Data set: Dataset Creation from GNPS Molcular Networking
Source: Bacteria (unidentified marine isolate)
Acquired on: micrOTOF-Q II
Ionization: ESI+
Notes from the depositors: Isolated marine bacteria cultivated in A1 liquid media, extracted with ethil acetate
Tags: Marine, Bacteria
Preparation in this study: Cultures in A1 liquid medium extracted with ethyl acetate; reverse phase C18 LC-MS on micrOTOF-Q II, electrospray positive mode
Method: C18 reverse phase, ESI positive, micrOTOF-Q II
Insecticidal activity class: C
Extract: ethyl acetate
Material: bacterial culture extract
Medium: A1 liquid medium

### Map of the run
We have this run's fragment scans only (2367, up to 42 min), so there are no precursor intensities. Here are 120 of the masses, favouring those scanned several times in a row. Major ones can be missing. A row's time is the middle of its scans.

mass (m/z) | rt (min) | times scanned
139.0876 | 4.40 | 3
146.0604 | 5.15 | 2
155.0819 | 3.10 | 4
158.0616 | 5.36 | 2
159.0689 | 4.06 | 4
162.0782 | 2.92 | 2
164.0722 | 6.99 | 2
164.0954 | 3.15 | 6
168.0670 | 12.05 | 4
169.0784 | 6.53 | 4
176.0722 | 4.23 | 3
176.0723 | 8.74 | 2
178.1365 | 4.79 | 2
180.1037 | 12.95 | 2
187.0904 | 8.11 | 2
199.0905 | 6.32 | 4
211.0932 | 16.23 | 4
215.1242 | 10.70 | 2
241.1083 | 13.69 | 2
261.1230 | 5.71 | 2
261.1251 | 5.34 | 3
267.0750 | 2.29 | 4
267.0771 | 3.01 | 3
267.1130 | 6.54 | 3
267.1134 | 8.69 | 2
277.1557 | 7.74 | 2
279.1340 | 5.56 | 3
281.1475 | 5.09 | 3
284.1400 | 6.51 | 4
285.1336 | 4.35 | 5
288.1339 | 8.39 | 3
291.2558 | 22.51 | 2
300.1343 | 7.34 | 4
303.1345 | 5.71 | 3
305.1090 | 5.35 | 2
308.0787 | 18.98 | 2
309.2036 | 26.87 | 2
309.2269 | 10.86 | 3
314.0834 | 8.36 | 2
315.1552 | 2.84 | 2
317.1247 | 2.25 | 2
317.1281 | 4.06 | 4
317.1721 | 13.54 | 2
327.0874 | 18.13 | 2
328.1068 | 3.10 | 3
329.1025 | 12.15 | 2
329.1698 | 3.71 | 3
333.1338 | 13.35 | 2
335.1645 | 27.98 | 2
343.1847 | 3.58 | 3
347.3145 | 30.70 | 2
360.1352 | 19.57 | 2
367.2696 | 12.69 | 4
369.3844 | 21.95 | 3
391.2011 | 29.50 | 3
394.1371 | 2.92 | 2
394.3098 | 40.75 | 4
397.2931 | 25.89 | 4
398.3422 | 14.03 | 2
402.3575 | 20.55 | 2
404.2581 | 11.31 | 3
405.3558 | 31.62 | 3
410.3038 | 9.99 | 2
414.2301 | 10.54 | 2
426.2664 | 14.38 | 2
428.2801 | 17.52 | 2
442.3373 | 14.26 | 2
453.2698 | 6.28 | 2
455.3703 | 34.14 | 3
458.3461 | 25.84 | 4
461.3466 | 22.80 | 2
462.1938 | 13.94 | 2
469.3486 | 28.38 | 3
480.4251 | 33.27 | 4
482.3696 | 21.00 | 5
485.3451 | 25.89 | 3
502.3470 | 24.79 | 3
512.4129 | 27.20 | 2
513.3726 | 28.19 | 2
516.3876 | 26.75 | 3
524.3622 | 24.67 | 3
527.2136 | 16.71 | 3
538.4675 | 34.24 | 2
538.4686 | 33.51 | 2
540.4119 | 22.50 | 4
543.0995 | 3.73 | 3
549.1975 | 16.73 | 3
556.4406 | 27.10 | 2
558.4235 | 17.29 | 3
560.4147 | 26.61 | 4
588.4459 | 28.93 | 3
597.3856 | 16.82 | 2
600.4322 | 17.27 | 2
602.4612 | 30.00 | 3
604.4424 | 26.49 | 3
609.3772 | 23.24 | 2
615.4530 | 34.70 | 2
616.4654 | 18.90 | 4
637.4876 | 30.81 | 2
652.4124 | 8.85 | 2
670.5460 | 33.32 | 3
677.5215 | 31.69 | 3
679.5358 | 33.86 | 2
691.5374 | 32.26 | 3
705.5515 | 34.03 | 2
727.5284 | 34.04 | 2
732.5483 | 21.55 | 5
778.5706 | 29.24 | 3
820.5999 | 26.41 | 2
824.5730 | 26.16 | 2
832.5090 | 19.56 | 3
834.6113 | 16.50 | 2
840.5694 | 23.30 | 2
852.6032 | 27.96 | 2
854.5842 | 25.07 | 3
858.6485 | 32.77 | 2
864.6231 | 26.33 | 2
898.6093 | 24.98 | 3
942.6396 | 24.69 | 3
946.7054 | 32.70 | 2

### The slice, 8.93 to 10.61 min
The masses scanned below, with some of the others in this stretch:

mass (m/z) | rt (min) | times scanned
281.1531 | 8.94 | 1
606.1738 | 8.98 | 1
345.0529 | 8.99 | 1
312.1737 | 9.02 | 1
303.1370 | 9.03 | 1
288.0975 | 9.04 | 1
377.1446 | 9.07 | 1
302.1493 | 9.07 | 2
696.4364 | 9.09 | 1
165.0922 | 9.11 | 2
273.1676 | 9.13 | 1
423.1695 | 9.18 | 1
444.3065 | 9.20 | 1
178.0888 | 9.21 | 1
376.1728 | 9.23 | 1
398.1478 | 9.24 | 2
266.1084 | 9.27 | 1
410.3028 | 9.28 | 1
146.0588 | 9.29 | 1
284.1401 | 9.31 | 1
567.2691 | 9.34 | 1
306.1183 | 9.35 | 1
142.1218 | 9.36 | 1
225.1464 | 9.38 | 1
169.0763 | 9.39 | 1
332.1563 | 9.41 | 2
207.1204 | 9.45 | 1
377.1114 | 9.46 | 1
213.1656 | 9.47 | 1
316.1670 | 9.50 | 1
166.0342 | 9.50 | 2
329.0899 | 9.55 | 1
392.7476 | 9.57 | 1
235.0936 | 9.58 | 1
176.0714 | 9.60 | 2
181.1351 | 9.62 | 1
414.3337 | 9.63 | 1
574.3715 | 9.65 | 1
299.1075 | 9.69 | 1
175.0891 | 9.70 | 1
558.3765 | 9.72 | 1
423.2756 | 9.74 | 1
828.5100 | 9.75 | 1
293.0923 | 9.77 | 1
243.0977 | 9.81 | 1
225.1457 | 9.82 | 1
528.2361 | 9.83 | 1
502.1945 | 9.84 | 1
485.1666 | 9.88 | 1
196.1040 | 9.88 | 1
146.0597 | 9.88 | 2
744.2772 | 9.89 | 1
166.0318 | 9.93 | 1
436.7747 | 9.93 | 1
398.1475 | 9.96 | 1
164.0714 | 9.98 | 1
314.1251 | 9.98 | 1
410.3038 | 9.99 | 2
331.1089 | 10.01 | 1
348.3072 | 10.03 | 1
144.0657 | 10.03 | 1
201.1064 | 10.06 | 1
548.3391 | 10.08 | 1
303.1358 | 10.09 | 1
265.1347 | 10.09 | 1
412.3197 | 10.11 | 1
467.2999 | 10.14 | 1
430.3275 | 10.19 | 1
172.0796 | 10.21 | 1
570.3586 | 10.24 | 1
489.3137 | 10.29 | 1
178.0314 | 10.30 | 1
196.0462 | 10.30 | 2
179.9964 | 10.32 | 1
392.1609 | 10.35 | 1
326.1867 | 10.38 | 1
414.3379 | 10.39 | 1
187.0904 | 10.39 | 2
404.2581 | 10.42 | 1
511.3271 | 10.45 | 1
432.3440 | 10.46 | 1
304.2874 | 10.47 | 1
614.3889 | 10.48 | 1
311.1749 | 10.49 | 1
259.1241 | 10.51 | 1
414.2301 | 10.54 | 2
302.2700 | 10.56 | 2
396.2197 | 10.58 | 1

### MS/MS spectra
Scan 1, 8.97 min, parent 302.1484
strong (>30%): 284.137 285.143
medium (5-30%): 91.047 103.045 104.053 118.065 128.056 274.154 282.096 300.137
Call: Precursor loses H2O to 284.137, CO to 274.154. Candidate ion formulas, none certain: C16H20N3O3+ 0.28. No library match.

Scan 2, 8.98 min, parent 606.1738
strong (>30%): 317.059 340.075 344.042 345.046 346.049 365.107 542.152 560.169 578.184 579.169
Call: Precursor loses CH2O2 to 560.169, CH2O2 + H2O to 542.152. Candidate ion formulas, none certain: C35H28NO9+ 0.15. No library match.

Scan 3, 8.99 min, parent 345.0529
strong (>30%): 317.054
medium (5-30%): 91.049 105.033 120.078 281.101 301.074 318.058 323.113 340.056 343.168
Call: Precursor loses CO to 317.054. No confident formula. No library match.

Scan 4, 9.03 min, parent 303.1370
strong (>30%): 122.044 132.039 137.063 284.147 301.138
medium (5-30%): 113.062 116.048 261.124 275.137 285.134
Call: Precursor loses C2H2O to 261.124. No confident formula. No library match.

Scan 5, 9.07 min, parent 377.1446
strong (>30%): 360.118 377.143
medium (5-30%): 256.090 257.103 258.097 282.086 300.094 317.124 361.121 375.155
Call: Tentatively Riboflavin, Cc1cc2nc3c(=O)[nH]c(=O)nc-3n(CC(O)C(O)C(O)CO)c2cc1C (C17H20N4O6, [M+H]+). Estimated probability 0.69.
Peaks:
- 377.143 precursor
- 360.118 C17H18N3O6+ loss of NH3
- 317.124 C15H17N4O4+ loss of C2H4O2
- 300.094 C15H14N3O4+ loss of C2H7NO2
- 282.086 C15H12N3O3+
- 258.097 C11H16NO6+ loss of C6H5N3
- 256.090 C10H14N3O5+ loss of C7H7NO
Possible structures for C17H20N4O6 [M+H]+ (probability):
- 0.69 Riboflavin, Cc1cc2nc3c(=O)[nH]c(=O)nc-3n(CC(O)C(O)C(O)CO)c2cc1C
- 0.05 Cc1cc(CC(O)C(O)C(O)CO)c2nc3[nH]c(=O)[nH]c(=O)c3nc2c1C
- 0.26 none of these

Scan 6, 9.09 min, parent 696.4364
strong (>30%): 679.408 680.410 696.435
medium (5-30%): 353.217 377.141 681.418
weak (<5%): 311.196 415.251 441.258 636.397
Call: Tentative composition C30H66NO16+. Estimated probability 0.68.
Peaks:
- 696.435 precursor
- 679.408 C30H63O16+ loss of NH3
- 415.251 C18H39O10+
- 377.141 C16H25O10+
- 353.217 C16H33O8+
- 311.196 C21H27O2+

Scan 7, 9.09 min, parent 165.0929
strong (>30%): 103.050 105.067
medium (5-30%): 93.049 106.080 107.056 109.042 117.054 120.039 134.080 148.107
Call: No confident formula. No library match.

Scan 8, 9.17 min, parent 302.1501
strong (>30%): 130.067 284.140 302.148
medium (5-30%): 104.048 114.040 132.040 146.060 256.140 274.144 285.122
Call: C16H20N3O3+; most likely C16H19N3O3 as [M+H]+. No structure assigned. Estimated probability 0.84.
Peaks:
- 302.148 precursor
- 285.122 C16H17N2O3+ loss of NH3
- 284.140 C16H18N3O2+ loss of H2O
- 146.060 C9H8NO+ loss of C7H12N2O2
- 132.040 C3H6N3O3+ loss of C13H14
- 104.048 C7H6N+ loss of C9H14N2O3

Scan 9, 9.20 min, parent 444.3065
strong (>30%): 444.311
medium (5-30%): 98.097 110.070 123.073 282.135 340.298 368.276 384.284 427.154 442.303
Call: Precursor loses C2H4O2 to 384.284. Fragments with one fitting formula: 98.097 C6H12N+. No confident formula. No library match.

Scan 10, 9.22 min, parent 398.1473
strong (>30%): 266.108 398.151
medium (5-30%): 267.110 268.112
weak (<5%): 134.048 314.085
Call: C16H24N5O5S+; most likely C16H23N5O5S as [M+H]+. No structure assigned. Estimated probability 0.83.
Peaks:
- 398.151 precursor
- 266.108 C11H16N5OS+ loss of C5H8O4
Possible structures for C16H23N5O5S [M+H]+ (probability):
- 0.15 2-Methylthioribosyl-trans-zeatin, CSc1nc(NCC=C(C)CO)c2ncn(C3OC(CO)C(O)C3O)c2n1
- 0.11 CSc1nc(NC(O)C=C(C)C)c2ncn(C3OC(CO)C(O)C3O)c2n1
- 0.74 none of these

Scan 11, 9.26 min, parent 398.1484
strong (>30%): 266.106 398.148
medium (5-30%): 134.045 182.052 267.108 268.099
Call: C16H24N5O5S+; most likely C16H23N5O5S as [M+H]+. No structure assigned. Estimated probability 0.84.
Peaks:
- 398.148 precursor
- 268.099 C13H18NO3S+ loss of C3H6N4O2
- 266.106 C11H16N5OS+ loss of C5H8O4
Possible structures for C16H23N5O5S [M+H]+ (probability):
- 0.15 2-Methylthioribosyl-trans-zeatin, CSc1nc(NCC=C(C)CO)c2ncn(C3OC(CO)C(O)C3O)c2n1
- 0.11 CSc1nc(NC(O)C=C(C)C)c2ncn(C3OC(CO)C(O)C3O)c2n1
- 0.74 none of these

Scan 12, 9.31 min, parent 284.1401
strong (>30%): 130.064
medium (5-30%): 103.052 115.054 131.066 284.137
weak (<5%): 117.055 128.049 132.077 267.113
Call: [M+H]+ of C16H17N3O2; a weak lead is cyclo(L-Trp-L-Pro), O=C1NC(Cc2c[nH]c3ccccc23)C(=O)N2CCCC12 or something close to it. Estimated probability 0.54.
Peaks:
- 284.137 precursor
- 132.077 C4H10N3O2+ loss of C12H8
- 130.064 C9H8N+ loss of C7H10N2O2
- 115.054 C9H7+ loss of C7H11N3O2
- 103.052 C3H7N2O2+ loss of C13H11N
Possible structures for C16H17N3O2 [M+H]+ (probability):
- 0.40 cyclo(L-Trp-L-Pro), O=C1NC(Cc2c[nH]c3ccccc23)C(=O)N2CCCC12
- 0.60 none of these

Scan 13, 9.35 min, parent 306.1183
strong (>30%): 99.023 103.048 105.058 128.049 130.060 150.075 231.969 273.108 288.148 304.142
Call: Tentative composition C16H17N3NaO2+. This ion alone may not settle the call.

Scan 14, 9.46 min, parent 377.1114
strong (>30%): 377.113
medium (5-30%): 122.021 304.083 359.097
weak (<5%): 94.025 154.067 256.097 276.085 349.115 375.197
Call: Precursor loses H2O to 359.097, CO to 349.115. No confident formula. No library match.

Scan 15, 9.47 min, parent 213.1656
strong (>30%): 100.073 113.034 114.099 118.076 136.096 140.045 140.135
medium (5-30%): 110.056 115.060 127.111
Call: No confident formula. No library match.

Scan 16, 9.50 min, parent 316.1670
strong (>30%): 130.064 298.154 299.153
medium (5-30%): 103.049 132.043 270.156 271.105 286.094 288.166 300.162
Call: C17H22N3O3+; most likely C17H21N3O3 as [M+H]+. No structure assigned. Estimated probability 0.74.
Peaks:
- 298.154 C17H20N3O2+ loss of H2O
- 271.105 C15H15N2O3+ loss of C2H7N
- 270.156 C16H20N3O+ loss of CH2O2
- 132.043 C8H6NO+ loss of C9H16N2O2
- 130.064 C9H8N+ loss of C8H14N2O3
- 103.049 C3H7N2O2+

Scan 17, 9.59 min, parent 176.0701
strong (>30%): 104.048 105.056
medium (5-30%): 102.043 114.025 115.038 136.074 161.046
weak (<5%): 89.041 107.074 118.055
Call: C10H10NO2+; most likely C10H9NO2 as [M+H]+. No structure assigned. Estimated probability 0.85.
Peaks:
- 104.048 C7H6N+ loss of C3H4O2
Possible structures for C10H9NO2 [M+H]+ (probability):
- 0.11 6-methoxyisoquinolin-7-ol, COc1cc2ccncc2cc1O
- 0.03 COc1cncc2ccc(O)cc12 (in silico)
- 0.86 none of these

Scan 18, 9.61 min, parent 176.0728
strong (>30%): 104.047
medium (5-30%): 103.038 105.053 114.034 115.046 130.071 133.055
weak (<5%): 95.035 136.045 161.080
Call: Tentative composition C10H10NO2+. A better scan would help confirm this. Much of the strong signal is not assigned to this ion.

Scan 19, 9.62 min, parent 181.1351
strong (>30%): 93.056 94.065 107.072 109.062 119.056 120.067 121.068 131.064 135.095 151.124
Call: Precursor loses CH2O to 151.124. Fragments with one fitting formula: 151.124 C9H15N2+, 94.065 C6H8N+. No confident formula. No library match.

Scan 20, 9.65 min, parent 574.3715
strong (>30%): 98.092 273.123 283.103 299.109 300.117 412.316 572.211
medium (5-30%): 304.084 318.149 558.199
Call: Tentative composition C33H52NO7+. A better scan would help confirm this.

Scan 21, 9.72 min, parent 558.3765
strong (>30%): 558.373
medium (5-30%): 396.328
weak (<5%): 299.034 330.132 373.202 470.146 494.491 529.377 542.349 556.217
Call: Candidate ion formulas, none certain: C33H52NO6+ 0.11. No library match.

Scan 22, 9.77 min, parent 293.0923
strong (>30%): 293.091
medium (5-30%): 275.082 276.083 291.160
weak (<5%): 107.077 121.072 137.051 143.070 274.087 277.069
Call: Precursor loses H2O to 275.082. No confident formula. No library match.

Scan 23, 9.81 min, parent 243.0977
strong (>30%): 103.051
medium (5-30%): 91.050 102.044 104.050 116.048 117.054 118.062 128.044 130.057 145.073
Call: Fragments with one fitting formula: 117.054 C5H9O3+. Candidate ion formulas, none certain: C10H15N2O5+ 0.44. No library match.

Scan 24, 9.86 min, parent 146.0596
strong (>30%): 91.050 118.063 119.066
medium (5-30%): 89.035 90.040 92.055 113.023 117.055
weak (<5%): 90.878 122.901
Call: Composition C9H8NO+; not identified further. Much of the strong signal is not assigned to this ion.

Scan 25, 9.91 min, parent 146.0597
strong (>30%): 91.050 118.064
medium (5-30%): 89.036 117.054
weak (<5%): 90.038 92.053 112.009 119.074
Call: Composition C9H8NO+; not identified further. A better scan would help confirm this. Estimated probability 0.98.
Peaks:
- 118.064 C8H8N+ loss of CO

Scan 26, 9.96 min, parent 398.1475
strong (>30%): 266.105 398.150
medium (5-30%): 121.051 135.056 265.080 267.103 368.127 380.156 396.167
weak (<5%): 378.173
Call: Tentative composition C16H24N5O5S+. A better scan would help confirm this. Estimated probability 0.68.
Peaks:
- 398.150 precursor
- 265.080 C12H13N2O5+ loss of C4H11N3S
- 135.056 C7H7N2O+
- 121.051 C5H5N4+
Possible structures for C16H23N5O5S [M+H]+ (probability):
- 0.09 2-Methylthioribosyl-trans-zeatin, CSc1nc(NCC=C(C)CO)c2ncn(C3OC(CO)C(O)C3O)c2n1
- 0.07 CSc1nc(NC(O)C=C(C)C)c2ncn(C3OC(CO)C(O)C3O)c2n1
- 0.84 none of these

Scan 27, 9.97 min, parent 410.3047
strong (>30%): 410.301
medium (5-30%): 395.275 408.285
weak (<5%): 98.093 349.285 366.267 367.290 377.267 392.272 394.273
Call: Candidate ion formulas, none certain: C22H40N3O4+ 0.17. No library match.

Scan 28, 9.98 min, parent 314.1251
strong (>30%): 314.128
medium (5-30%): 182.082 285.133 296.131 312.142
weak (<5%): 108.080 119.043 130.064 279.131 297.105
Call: Precursor loses C5H8O4 to 182.082. No confident formula. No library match.

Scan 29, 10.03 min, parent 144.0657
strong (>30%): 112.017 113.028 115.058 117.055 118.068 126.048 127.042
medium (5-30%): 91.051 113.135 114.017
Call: Tentative composition C6H10NO3+. Much of the strong signal is not assigned to this ion.

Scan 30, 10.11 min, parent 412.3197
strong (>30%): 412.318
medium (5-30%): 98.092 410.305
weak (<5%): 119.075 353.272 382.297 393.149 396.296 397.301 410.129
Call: Composition C27H42NO2+; not identified further.

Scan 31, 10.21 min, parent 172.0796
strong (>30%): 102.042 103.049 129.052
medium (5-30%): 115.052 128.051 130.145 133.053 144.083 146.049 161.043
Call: Precursor loses CO to 144.083. No confident formula. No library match.

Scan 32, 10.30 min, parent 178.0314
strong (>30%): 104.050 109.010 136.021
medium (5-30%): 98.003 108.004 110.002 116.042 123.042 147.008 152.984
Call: Precursor loses C2H2O to 136.021. Candidate ion formulas, none certain: C9H8NOS+ 0.42. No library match.

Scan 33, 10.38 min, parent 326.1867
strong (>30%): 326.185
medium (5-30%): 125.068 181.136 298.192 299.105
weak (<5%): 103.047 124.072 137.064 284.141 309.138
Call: Precursor loses CO to 298.192. No confident formula. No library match.

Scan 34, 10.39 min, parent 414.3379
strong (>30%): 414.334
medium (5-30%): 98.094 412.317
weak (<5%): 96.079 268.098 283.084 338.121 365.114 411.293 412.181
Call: Composition C27H44NO2+; not identified further. A better scan would help confirm this.

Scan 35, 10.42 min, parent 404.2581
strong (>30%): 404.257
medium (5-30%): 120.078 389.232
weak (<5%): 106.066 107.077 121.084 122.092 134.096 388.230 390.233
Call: Candidate ion formulas, none certain: C18H40NNaO5P+ 0.09. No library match.

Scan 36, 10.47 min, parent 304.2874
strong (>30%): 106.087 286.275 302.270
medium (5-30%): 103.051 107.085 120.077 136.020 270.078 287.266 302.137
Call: Precursor loses H2O to 286.275. Candidate ion formulas, none certain: C17H38NO3+ 0.64. The first would be C17H37NO3 as [M+H]+. Under C17H38NO3+: peaks explained: 286.275 C17H36NO2+, 107.085 C8H11+, 106.087 C4H12NO2+. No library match.

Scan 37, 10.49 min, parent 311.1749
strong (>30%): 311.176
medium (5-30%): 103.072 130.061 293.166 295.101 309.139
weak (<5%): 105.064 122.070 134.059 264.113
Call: Tentative composition C19H23N2O2+.

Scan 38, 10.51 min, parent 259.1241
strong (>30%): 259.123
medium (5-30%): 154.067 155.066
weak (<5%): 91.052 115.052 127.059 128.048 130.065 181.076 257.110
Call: Precursor loses C6H6 to 181.076. No confident formula. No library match.

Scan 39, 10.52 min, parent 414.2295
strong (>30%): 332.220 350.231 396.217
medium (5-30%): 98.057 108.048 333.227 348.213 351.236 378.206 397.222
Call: Precursor loses H2O to 396.217, 2 H2O to 378.206. Candidate ion formulas, none certain: C21H36NO5S+ 0.50. The first would be C21H35NO5S as [M+H]+. Under C21H36NO5S+: assigned product ions: 396.217 C21H34NO4S+, 378.206 C21H32NO3S+, 348.213 C20H30NO4+, 108.048 C3H10NOS+. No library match.

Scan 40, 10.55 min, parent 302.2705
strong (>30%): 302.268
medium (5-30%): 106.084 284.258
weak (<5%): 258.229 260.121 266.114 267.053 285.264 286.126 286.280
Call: Tentative composition C17H36NO3+. Estimated probability 0.61.
Peaks:
- 302.268 precursor
- 284.258 C17H34NO2+ loss of H2O
- 106.084 C4H12NO2+ loss of C13H24O

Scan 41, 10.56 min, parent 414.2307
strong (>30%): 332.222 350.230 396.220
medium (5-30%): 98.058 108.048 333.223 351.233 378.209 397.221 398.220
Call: Precursor loses H2O to 396.220, 2 H2O to 378.209. No confident formula. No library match.

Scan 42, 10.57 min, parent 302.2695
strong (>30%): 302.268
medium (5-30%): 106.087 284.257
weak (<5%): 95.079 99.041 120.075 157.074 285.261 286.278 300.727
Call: Tentative composition C17H36NO3+. Estimated probability 0.74.
Peaks:
- 302.268 precursor
- 284.257 C17H34NO2+ loss of H2O
- 106.087 C4H12NO2+ loss of C13H24O
Possible structures (probability):
- 0.20 N,N-bis(2-hydroxyethyl)tridecanamide, CCCCCCCCCCCCC(=O)N(CCO)CCO as [M+H]+
- 0.06 17-oxoheptadecanoic acid, O=CCCCCCCCCCCCCCCCC(=O)O as [M+NH4]+
- 0.04 2-(1-hydroxytridecyl)pyrrolidine-3,4-diol, CCCCCCCCCCCCC(O)C1NCC(O)C1O as [M+H]+
- 0.70 none of these

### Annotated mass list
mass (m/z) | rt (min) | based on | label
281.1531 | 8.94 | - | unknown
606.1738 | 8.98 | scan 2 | unknown
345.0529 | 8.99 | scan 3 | unknown
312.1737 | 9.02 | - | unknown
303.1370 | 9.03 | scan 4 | unknown
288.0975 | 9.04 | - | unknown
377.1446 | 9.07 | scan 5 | tentatively Riboflavin, C17H20N4O6 [M+H]+
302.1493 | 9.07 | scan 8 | probably C16H19N3O3 [M+H]+
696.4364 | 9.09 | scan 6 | tentatively C30H66NO16+
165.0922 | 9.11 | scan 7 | unknown
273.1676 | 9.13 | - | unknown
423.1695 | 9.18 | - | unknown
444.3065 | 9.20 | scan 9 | unknown
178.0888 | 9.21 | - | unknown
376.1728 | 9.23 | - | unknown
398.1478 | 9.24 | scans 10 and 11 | probably C16H23N5O5S [M+H]+
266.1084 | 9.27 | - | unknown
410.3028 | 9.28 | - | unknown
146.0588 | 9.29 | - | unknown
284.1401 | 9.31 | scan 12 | tentatively cyclo(L-Trp-L-Pro) or an isomer, C16H17N3O2 [M+H]+
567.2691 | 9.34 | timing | probably [2M+H]+ of the molecule that gives 284.1401 (tentatively cyclo(L-Trp-L-Pro) or an isomer)
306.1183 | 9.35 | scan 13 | tentatively C16H17N3NaO2+
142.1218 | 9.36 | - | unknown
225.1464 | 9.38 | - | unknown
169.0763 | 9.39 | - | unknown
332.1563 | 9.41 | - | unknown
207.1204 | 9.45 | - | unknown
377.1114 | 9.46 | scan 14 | unknown
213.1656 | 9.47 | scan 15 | unknown
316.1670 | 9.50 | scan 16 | probably C17H21N3O3 [M+H]+
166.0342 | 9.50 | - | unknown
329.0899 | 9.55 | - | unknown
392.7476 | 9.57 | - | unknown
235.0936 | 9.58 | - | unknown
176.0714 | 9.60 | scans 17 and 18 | probably C10H9NO2 [M+H]+
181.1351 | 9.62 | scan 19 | unknown
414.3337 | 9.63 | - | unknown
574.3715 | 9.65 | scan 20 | tentatively C33H52NO7+
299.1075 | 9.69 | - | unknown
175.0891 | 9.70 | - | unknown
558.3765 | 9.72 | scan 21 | unknown
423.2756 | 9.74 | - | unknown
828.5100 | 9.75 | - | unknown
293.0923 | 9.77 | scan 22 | unknown
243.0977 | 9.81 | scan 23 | unknown
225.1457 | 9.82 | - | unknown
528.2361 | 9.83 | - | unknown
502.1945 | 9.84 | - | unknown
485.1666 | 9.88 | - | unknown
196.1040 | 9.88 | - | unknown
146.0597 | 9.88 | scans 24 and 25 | probably C9H8NO+ (the spectrum may be mixed)
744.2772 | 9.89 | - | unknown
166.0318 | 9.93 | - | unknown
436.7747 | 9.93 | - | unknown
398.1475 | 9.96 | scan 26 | tentatively C16H24N5O5S+
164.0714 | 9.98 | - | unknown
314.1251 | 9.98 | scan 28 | unknown
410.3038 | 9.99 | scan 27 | unknown
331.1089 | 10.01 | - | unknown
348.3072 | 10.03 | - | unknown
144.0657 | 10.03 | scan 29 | tentatively C6H10NO3+ (the spectrum may be mixed)
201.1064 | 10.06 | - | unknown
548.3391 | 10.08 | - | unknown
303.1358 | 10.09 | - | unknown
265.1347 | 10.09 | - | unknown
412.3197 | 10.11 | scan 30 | probably C27H42NO2+
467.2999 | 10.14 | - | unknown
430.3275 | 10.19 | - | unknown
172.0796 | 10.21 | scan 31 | unknown
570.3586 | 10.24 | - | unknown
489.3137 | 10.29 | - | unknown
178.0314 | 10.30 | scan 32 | unknown
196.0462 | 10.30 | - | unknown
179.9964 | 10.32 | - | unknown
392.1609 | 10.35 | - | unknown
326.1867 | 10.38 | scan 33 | unknown
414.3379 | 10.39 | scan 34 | probably C27H44NO2+
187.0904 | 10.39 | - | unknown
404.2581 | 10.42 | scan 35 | unknown
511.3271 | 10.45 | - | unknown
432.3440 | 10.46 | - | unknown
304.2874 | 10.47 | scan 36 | unknown
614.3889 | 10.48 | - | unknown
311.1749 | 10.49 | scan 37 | tentatively C19H23N2O2+
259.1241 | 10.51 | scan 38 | unknown
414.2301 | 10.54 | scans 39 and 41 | unknown
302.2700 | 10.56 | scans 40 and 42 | tentatively C17H36NO3+
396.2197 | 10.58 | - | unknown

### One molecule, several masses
- At 9.31 min, 2 masses probably come from one molecule, tentatively cyclo(L-Trp-L-Pro) or an isomer (C16H17N3O2): 284.1401 [M+H]+ and 567.2691 [2M+H]+.